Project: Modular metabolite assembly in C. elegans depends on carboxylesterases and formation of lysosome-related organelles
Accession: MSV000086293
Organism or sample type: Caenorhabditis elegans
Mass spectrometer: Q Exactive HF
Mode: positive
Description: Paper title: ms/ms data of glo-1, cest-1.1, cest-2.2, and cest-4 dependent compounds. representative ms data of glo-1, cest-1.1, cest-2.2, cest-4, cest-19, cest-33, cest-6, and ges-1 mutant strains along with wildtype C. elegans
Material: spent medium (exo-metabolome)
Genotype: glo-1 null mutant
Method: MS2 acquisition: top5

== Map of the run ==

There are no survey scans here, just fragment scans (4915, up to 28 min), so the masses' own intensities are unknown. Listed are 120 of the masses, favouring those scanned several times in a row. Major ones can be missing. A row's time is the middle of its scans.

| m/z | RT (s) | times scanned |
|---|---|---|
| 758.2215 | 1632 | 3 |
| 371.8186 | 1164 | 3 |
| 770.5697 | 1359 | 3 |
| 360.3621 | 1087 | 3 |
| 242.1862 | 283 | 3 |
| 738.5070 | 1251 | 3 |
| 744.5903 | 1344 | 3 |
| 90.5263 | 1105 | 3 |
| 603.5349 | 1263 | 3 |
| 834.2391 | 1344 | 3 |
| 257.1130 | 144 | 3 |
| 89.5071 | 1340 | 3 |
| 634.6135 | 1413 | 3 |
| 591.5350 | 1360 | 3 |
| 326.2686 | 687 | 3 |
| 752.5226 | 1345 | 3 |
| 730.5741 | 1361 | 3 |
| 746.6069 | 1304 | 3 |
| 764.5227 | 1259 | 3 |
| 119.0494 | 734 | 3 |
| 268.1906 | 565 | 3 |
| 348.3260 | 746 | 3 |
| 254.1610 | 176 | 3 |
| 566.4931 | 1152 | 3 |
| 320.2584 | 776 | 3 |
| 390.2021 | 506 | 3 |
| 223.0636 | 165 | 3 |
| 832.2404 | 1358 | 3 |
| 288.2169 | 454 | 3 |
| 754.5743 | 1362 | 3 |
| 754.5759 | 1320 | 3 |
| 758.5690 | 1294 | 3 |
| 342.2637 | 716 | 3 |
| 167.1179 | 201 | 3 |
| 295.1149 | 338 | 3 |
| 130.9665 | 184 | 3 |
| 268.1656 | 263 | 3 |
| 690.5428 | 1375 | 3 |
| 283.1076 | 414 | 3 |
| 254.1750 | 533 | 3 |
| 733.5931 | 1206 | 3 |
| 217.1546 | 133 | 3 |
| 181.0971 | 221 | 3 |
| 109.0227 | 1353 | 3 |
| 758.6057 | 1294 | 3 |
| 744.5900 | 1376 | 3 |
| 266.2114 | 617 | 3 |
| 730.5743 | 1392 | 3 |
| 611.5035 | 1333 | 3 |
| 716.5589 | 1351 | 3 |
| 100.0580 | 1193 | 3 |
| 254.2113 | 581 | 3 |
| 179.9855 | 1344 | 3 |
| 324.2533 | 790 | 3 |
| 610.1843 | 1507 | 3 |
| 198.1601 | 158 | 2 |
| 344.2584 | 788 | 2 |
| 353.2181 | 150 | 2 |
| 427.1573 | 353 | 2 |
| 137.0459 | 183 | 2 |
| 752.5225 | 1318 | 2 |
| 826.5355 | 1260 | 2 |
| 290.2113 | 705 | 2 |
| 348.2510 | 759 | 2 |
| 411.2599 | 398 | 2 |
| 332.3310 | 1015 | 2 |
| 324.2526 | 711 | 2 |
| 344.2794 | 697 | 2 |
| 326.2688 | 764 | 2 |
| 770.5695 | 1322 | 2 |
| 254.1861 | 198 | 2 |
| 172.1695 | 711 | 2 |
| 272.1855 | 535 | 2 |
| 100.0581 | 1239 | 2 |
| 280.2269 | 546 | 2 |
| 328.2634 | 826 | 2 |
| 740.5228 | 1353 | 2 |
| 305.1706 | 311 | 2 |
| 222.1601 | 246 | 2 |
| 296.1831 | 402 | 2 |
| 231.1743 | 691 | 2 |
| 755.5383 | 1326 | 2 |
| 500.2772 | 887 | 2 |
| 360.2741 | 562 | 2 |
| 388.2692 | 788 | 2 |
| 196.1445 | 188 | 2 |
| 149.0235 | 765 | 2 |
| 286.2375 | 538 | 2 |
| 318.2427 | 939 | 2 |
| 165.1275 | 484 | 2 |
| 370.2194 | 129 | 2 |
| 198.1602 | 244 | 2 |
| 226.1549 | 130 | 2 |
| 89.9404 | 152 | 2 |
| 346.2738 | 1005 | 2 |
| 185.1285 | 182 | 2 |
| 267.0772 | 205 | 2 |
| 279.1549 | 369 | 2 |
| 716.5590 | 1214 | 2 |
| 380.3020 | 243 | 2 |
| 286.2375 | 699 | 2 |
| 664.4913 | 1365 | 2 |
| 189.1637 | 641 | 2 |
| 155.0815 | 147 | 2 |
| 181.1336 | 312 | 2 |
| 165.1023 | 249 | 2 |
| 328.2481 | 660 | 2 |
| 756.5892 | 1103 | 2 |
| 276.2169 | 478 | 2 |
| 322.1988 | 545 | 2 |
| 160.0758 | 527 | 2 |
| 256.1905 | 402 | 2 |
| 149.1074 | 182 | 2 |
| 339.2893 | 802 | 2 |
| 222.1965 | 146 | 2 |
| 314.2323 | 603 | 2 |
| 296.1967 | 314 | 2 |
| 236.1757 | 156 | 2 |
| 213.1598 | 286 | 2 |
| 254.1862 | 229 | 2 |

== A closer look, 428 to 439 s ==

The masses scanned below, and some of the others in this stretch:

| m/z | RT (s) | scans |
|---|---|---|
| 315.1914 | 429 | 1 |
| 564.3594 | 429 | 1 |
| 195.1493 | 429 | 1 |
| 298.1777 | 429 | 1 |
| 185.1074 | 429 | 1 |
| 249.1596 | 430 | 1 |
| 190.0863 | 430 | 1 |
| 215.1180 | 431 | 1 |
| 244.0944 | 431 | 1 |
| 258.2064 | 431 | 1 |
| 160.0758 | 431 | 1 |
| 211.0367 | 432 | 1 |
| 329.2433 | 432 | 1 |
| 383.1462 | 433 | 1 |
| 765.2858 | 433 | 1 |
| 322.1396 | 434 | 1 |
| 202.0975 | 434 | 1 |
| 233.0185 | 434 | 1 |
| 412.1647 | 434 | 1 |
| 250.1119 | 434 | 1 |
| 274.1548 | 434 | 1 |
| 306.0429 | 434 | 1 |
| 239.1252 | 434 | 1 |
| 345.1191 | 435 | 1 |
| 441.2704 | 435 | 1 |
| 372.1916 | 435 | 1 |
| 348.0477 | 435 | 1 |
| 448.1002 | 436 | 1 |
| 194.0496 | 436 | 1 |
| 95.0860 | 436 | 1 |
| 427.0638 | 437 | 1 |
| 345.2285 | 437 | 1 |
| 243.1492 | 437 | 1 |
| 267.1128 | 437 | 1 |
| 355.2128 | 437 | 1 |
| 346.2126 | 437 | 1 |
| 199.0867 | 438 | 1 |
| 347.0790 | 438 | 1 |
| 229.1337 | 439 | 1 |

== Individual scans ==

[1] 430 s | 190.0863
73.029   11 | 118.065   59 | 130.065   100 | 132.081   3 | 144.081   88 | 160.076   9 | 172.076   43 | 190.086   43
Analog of Indolelactic acid (O=C(O)C(O)Cc1c[nH]c2ccccc12); mass difference -15.9949, -O. Formula C11H11NO2, [M+H]+. The formula is firmer than the structure.
Fragment ions: 118.065 C8H8N+ (C3H4O2 lost) | 130.065 C9H8N+ (C2H4O2 lost) | 132.081 C9H10N+ (C2H2O2 lost) | 144.081 C10H10N+ (CH2O2 lost) | 160.076 C10H10NO+ (CH2O lost) | 172.076 C11H10NO+ (H2O lost) | 190.086 precursor

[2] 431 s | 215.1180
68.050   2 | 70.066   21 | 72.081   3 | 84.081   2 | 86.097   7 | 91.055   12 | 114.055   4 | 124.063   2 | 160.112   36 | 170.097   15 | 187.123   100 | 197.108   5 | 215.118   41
The ion is C13H15N2O+.
Fragment ions: 70.066 C4H8N+ | 91.055 C7H7+ | 160.112 C11H14N+ (C2HNO lost) | 170.097 C12H12N+ (CH3NO lost) | 187.123 C12H15N2+ (CO lost) | 197.108 C13H13N2+ (H2O lost) | 215.118 precursor

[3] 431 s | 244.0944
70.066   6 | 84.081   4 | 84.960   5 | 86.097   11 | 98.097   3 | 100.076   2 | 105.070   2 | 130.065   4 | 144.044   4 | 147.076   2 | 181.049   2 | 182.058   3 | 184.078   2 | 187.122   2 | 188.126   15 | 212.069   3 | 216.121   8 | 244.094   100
The ion is C12H15NNaO3+. Another ion of the same compound would help confirm this.
Fragment ions: 70.066 C4H8N+ | 84.081 C5H10N+ | 86.097 C5H12N+ | 98.097 C6H12N+ | 100.076 C5H10NO+ | 105.070 C8H9+ | 130.065 C9H8N+ | 144.044 C9H6NO+ | 182.058 C10H9NNaO+ (C2H6O2 lost) | 212.069 C11H11NNaO2+ (CH4O lost) | 244.094 precursor

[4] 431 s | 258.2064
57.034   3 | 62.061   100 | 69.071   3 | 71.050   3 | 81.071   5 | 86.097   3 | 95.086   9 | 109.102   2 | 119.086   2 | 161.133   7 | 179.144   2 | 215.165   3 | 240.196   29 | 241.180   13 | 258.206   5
Likely formula C14H27NO3 ([M+H]+, ion C14H28NO3+). Class: Organonitrogen compounds.
Fragment ions: 62.061 C2H8NO+ | 81.071 C6H9+ | 95.086 C7H11+ | 161.133 C12H17+ | 240.196 C14H26NO2+ (H2O lost) | 241.180 C14H25O3+ (NH3 lost) | 258.206 precursor
Structure candidates for C14H27NO3 [M+H]+, most likely first: CCC(=O)CCCCCCCCC(=O)NCCO (in silico): 0.15 | CC(=O)CCCCCCCCCC(=O)NCCO (in silico): 0.04 | none of these: 0.81

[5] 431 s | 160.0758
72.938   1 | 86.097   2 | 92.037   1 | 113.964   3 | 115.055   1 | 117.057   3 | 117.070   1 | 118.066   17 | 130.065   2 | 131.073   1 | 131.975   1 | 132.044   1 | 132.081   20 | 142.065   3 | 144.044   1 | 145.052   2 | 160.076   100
The ion is C10H10NO+.
Fragment ions: 115.055 C9H7+ (CH3NO lost) | 117.057 C8H7N+• | 118.066 C8H8N+ (C2H2O lost) | 130.065 C9H8N+ (CH2O lost) | 132.044 C8H6NO+ (C2H4 lost) | 132.081 C9H10N+ (CO lost) | 142.065 C10H8N+ (H2O lost) | 160.076 precursor

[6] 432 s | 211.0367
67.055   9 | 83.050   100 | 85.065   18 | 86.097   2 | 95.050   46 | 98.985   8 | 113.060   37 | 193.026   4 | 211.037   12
The ion is C6H12O6P+.
Fragment ions: 67.055 C5H7+ | 83.050 C5H7O+ | 85.065 C5H9O+ | 95.050 C6H7O+ | 98.985 H4O4P+ | 113.060 C6H9O2+ (H3PO4 lost) | 193.026 C6H10O5P+ (H2O lost) | 211.037 precursor
Structure candidates for C6H11O6P [M+H]+, most likely first: CC1OC2COP(=O)(O)OC2C1O: 0.08 | CC1(O)COC2COP(=O)(O)OC21: 0.08 | none of these: 0.84

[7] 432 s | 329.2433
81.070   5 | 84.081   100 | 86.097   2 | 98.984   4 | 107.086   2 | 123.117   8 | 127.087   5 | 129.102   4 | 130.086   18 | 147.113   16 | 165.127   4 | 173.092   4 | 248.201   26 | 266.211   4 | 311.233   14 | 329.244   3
Level 3: related to FA 11:1 amide of lysine, with +O (+15.9949 Da). Likely C17H32N2O4, observed as [M+H]+. Treat the relationship as a lead only.
Fragment ions: 81.070 C6H9+ | 84.081 C5H10N+ | 107.086 C8H11+ | 129.102 C6H13N2O+ | 130.086 C6H12NO2+ | 147.113 C6H15N2O2+ | 165.127 C11H17O+ | 329.244 precursor

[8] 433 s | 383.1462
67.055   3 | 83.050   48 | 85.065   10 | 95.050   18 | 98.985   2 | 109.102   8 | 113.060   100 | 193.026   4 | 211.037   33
Formula candidates: C15H28O9P+, score 0.54; C20H24NaO6+, score 0.30. Top candidate: [M+H]+ of C15H27O9P. Under C15H28O9P+: fragments: 211.037 C6H12O6P+, 113.060 C6H9O2+, 109.102 C8H13+, 95.050 C6H7O+, 85.065 C5H9O+, 83.050 C5H7O+.

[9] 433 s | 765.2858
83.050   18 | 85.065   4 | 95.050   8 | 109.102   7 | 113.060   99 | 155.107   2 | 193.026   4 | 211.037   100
Low-mass fragments fit 113.060 C6H9O2+, 109.102 C8H13+, 95.050 C6H7O+, 83.050 C5H7O+.

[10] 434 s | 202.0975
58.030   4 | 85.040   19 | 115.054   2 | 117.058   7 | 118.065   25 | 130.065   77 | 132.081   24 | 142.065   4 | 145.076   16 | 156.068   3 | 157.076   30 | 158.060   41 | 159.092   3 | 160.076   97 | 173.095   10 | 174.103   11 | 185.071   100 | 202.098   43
The ion is C11H12N3O+.
Fragment ions: 85.040 C3H5N2O+ | 118.065 C8H8N+ (C3H4N2O lost) | 130.065 C9H8N+ (C2H4N2O lost) | 132.081 C9H10N+ (C2H2N2O lost) | 145.076 C9H9N2+ (C2H3NO lost) | 157.076 C10H9N2+ (CH3NO lost) | 158.060 C10H8NO+ (CH4N2 lost) | 160.076 C10H10NO+ (CH2N2 lost) | 174.103 C10H12N3+ (CO lost) | 185.071 C11H9N2O+ (NH3 lost) | 202.098 precursor

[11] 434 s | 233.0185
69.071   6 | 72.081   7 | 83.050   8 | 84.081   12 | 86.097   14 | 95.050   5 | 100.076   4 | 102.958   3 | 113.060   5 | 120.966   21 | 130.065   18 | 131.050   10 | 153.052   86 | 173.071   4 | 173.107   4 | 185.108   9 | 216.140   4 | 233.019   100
Mass differences fit HPO3 to 153.052.

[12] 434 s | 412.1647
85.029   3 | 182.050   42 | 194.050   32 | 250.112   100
Likely formula C17H25N5O5S ([M+H]+, ion C17H26N5O5S+). Class: Purine nucleosides.
Fragment ions: 250.112 C10H20NO4S+
Structure candidates for C17H25N5O5S [M+H]+, most likely first: CSc1nc(NCC=C(C)C)c2ncn(C3OC(CO)C(O)C(O)C3O)c2n1 (in silico): 0.21 | none of these: 0.79

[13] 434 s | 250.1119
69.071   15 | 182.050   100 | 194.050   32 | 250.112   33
Likely formula C11H15N5S ([M+H]+, ion C11H16N5S+).
Fragment ions: 69.071 C5H9+ | 182.050 C6H8N5S+ (C5H8 lost) | 194.050 C7H8N5S+ (C4H8 lost) | 250.112 precursor
Structure candidates for C11H15N5S [M+H]+, most likely first: N-(3-methylbut-2-enyl)-2-methylsulfanyl-7H-purin-6-amine, CSc1nc(NCC=C(C)C)c2[nH]cnc2n1: 0.37 | none of these: 0.63

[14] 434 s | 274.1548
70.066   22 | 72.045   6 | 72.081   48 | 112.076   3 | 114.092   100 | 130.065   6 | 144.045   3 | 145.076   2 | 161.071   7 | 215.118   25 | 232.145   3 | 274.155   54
Best ion formula, uncertain: C15H20N3O2+.
Fragment ions: 70.066 C4H8N+ | 72.045 C3H6NO+ | 72.081 C4H10N+ | 114.092 C6H12NO+ | 130.065 C9H8N+ | 161.071 C9H9N2O+ | 215.118 C13H15N2O+ (C2H5NO lost) | 274.155 precursor

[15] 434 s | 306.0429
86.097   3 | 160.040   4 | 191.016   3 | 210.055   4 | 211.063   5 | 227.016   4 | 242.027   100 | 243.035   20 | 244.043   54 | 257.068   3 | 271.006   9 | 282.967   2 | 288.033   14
Likely formula C14H11NO5S ([M+H]+, ion C14H12NO5S+).
Fragment ions: 160.040 C9H6NO2+ | 242.027 C13H8NO2S+ (CH2O2 + H2O lost) | 243.035 C13H9NO2S+• | 244.043 C13H10NO2S+ (CH2O3 lost)

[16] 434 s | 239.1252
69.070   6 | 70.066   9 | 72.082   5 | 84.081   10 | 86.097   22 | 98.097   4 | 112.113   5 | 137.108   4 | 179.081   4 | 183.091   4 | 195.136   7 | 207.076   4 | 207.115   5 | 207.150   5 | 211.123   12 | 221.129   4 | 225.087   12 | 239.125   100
Mass differences fit CO2 to 195.136. Low-mass fragments fit 137.108 C8H13N2+, 98.097 C6H12N+, 72.082 C4H10N+, 70.066 C4H8N+, 69.070 C5H9+.

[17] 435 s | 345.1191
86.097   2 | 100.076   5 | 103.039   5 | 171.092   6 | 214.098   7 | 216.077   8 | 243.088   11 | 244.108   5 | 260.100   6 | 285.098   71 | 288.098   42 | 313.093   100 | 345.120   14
Likely formula C16H16N4O5 ([M+H]+, ion C16H17N4O5+).

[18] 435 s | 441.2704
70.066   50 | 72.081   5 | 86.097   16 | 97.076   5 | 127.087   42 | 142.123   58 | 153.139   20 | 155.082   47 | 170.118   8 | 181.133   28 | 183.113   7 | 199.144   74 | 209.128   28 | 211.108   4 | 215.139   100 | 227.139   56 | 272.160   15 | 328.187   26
Likely formula C21H36N4O6 ([M+H]+, ion C21H37N4O6+).
Fragment ions: 70.066 C4H8N+ | 72.081 C4H10N+ | 86.097 C5H12N+ | 97.076 C5H9N2+ | 127.087 C6H11N2O+ | 142.123 C8H16NO+ | 153.139 C9H17N2+ | 155.082 C7H11N2O2+ | 170.118 C9H16NO2+ | 181.133 C10H17N2O+ | 199.144 C10H19N2O2+ | 209.128 C11H17N2O2+ | 215.139 C10H19N2O3+ | 227.139 C11H19N2O3+

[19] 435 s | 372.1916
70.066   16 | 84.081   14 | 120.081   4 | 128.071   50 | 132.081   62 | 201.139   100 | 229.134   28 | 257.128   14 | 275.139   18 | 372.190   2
Likely formula C20H25N3O4 ([M+H]+, ion C20H26N3O4+). Class: Carboxylic acids and derivatives.
Fragment ions: 70.066 C4H8N+ | 84.081 C5H10N+ | 120.081 C8H10N+ | 128.071 C6H10NO2+ | 132.081 C9H10N+ | 201.139 C13H17N2+ | 229.134 C14H17N2O+ | 372.190 precursor

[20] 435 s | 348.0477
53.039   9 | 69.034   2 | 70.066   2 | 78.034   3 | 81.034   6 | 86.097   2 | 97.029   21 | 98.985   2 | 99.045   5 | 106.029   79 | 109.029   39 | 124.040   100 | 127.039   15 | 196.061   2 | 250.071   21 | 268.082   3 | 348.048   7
The ion is C12H15NO9P+.
Fragment ions: 53.039 C4H5+ | 81.034 C5H5O+ | 97.029 C5H5O2+ | 99.045 C5H7O2+ | 106.029 C6H4NO+ | 109.029 C6H5O2+ | 124.040 C6H6NO2+ | 127.039 C6H7O3+ | 250.071 C12H12NO5+ (H3PO4 lost) | 348.048 precursor

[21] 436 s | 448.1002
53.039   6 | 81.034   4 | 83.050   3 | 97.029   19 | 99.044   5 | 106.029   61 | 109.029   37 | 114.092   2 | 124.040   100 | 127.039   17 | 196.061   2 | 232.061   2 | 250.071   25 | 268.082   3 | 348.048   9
Low-mass fragments fit 127.039 C6H7O3+, 124.040 C6H6NO2+, 109.029 C6H5O2+, 97.029 C5H5O2+.

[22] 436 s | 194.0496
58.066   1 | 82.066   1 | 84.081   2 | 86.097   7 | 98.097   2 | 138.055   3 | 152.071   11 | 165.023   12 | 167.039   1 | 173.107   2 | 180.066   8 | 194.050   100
Low-mass fragments fit 98.097 C6H12N+, 86.097 C5H12N+, 84.081 C5H10N+, 82.066 C5H8N+.

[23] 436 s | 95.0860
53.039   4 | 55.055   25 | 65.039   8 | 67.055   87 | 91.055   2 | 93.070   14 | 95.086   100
The ion is C7H11+.
Fragment ions: 53.039 C4H5+ (C3H6 lost) | 55.055 C4H7+ (C3H4 lost) | 65.039 C5H5+ (C2H6 lost) | 67.055 C5H7+ (C2H4 lost) | 95.086 precursor
Structure candidates for C7H12O [M+H-H2O]+, most likely first: 2E,4Z-Heptadien-1-ol, CCC=CC=CCO: 0.13 | none of these: 0.87

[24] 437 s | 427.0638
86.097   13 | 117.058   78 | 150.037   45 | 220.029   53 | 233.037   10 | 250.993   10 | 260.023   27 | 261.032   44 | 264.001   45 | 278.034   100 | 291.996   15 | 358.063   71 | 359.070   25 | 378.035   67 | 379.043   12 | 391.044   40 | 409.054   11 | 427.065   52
Mass differences fit 2 H2O to 391.044. Low-mass fragments fit 86.097 C5H12N+.

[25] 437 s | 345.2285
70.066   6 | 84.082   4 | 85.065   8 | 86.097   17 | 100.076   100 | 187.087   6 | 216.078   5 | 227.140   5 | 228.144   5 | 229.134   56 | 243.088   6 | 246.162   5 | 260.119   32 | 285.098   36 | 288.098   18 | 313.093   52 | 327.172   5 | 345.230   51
Best ion formula, uncertain: C19H29N4O2+.
Fragment ions: 70.066 C4H8N+ | 84.082 C5H10N+ | 85.065 C5H9O+ | 86.097 C5H12N+ | 100.076 C5H10NO+ | 187.087 C11H11N2O+ | 216.078 C11H10N3O2+ | 229.134 C14H17N2O+ | 246.162 C14H20N3O+ (C5H9NO lost) | 345.230 precursor

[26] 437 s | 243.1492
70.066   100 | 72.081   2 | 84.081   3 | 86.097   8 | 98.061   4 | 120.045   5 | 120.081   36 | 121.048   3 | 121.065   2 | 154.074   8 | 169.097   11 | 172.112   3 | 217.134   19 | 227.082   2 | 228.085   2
Likely formula C15H18N2O ([M+H]+, ion C15H19N2O+).
Fragment ions: 70.066 C4H8N+ | 86.097 C5H12N+ | 120.045 C7H6NO+ | 120.081 C8H10N+ | 217.134 C13H17N2O+ (C2H2 lost)

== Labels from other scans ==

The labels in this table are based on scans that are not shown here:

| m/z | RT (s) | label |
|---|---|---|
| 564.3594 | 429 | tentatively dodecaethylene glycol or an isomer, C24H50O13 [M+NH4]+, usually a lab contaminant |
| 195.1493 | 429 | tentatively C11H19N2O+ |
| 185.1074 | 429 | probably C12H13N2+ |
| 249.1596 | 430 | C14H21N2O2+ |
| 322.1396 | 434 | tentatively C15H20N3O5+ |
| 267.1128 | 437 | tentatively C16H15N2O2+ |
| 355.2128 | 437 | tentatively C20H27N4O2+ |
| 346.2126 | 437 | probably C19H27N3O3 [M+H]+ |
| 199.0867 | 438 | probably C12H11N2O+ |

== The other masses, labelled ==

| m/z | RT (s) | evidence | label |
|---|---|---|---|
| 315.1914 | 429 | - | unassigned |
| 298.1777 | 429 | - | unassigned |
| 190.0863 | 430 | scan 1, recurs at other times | probably C11H11NO2 [M+H]+ (perhaps background, or a peak's tail) |
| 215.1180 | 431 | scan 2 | C13H15N2O+ |
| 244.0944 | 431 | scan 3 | probably C12H15NNaO3+ |
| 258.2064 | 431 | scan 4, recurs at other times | probably C14H27NO3 [M+H]+ (perhaps background, or a peak's tail) |
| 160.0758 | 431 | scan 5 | C10H10NO+ |
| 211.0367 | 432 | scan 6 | C6H12O6P+ |
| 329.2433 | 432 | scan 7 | probably C17H32N2O4 [M+H]+ |
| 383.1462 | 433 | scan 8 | unassigned |
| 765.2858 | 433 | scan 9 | unassigned |
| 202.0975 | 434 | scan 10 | C11H12N3O+ |
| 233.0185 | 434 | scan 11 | unassigned |
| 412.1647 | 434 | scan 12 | probably C17H25N5O5S [M+H]+ |
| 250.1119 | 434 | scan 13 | probably C11H15N5S [M+H]+ |
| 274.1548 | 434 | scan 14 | tentatively C15H20N3O2+ |
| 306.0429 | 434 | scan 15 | probably C14H11NO5S [M+H]+ |
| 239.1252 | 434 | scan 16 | unassigned |
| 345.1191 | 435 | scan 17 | probably C16H16N4O5 [M+H]+ |
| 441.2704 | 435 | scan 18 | probably C21H36N4O6 [M+H]+ |
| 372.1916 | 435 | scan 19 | probably C20H25N3O4 [M+H]+ |
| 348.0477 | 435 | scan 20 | C12H15NO9P+ |
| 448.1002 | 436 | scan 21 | unassigned |
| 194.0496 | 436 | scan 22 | unassigned |
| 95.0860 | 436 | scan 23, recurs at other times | C7H11+ (perhaps background, or a peak's tail) |
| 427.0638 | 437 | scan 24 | unassigned |
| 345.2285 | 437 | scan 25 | tentatively C19H29N4O2+ |
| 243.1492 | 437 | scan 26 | probably C15H18N2O [M+H]+ |
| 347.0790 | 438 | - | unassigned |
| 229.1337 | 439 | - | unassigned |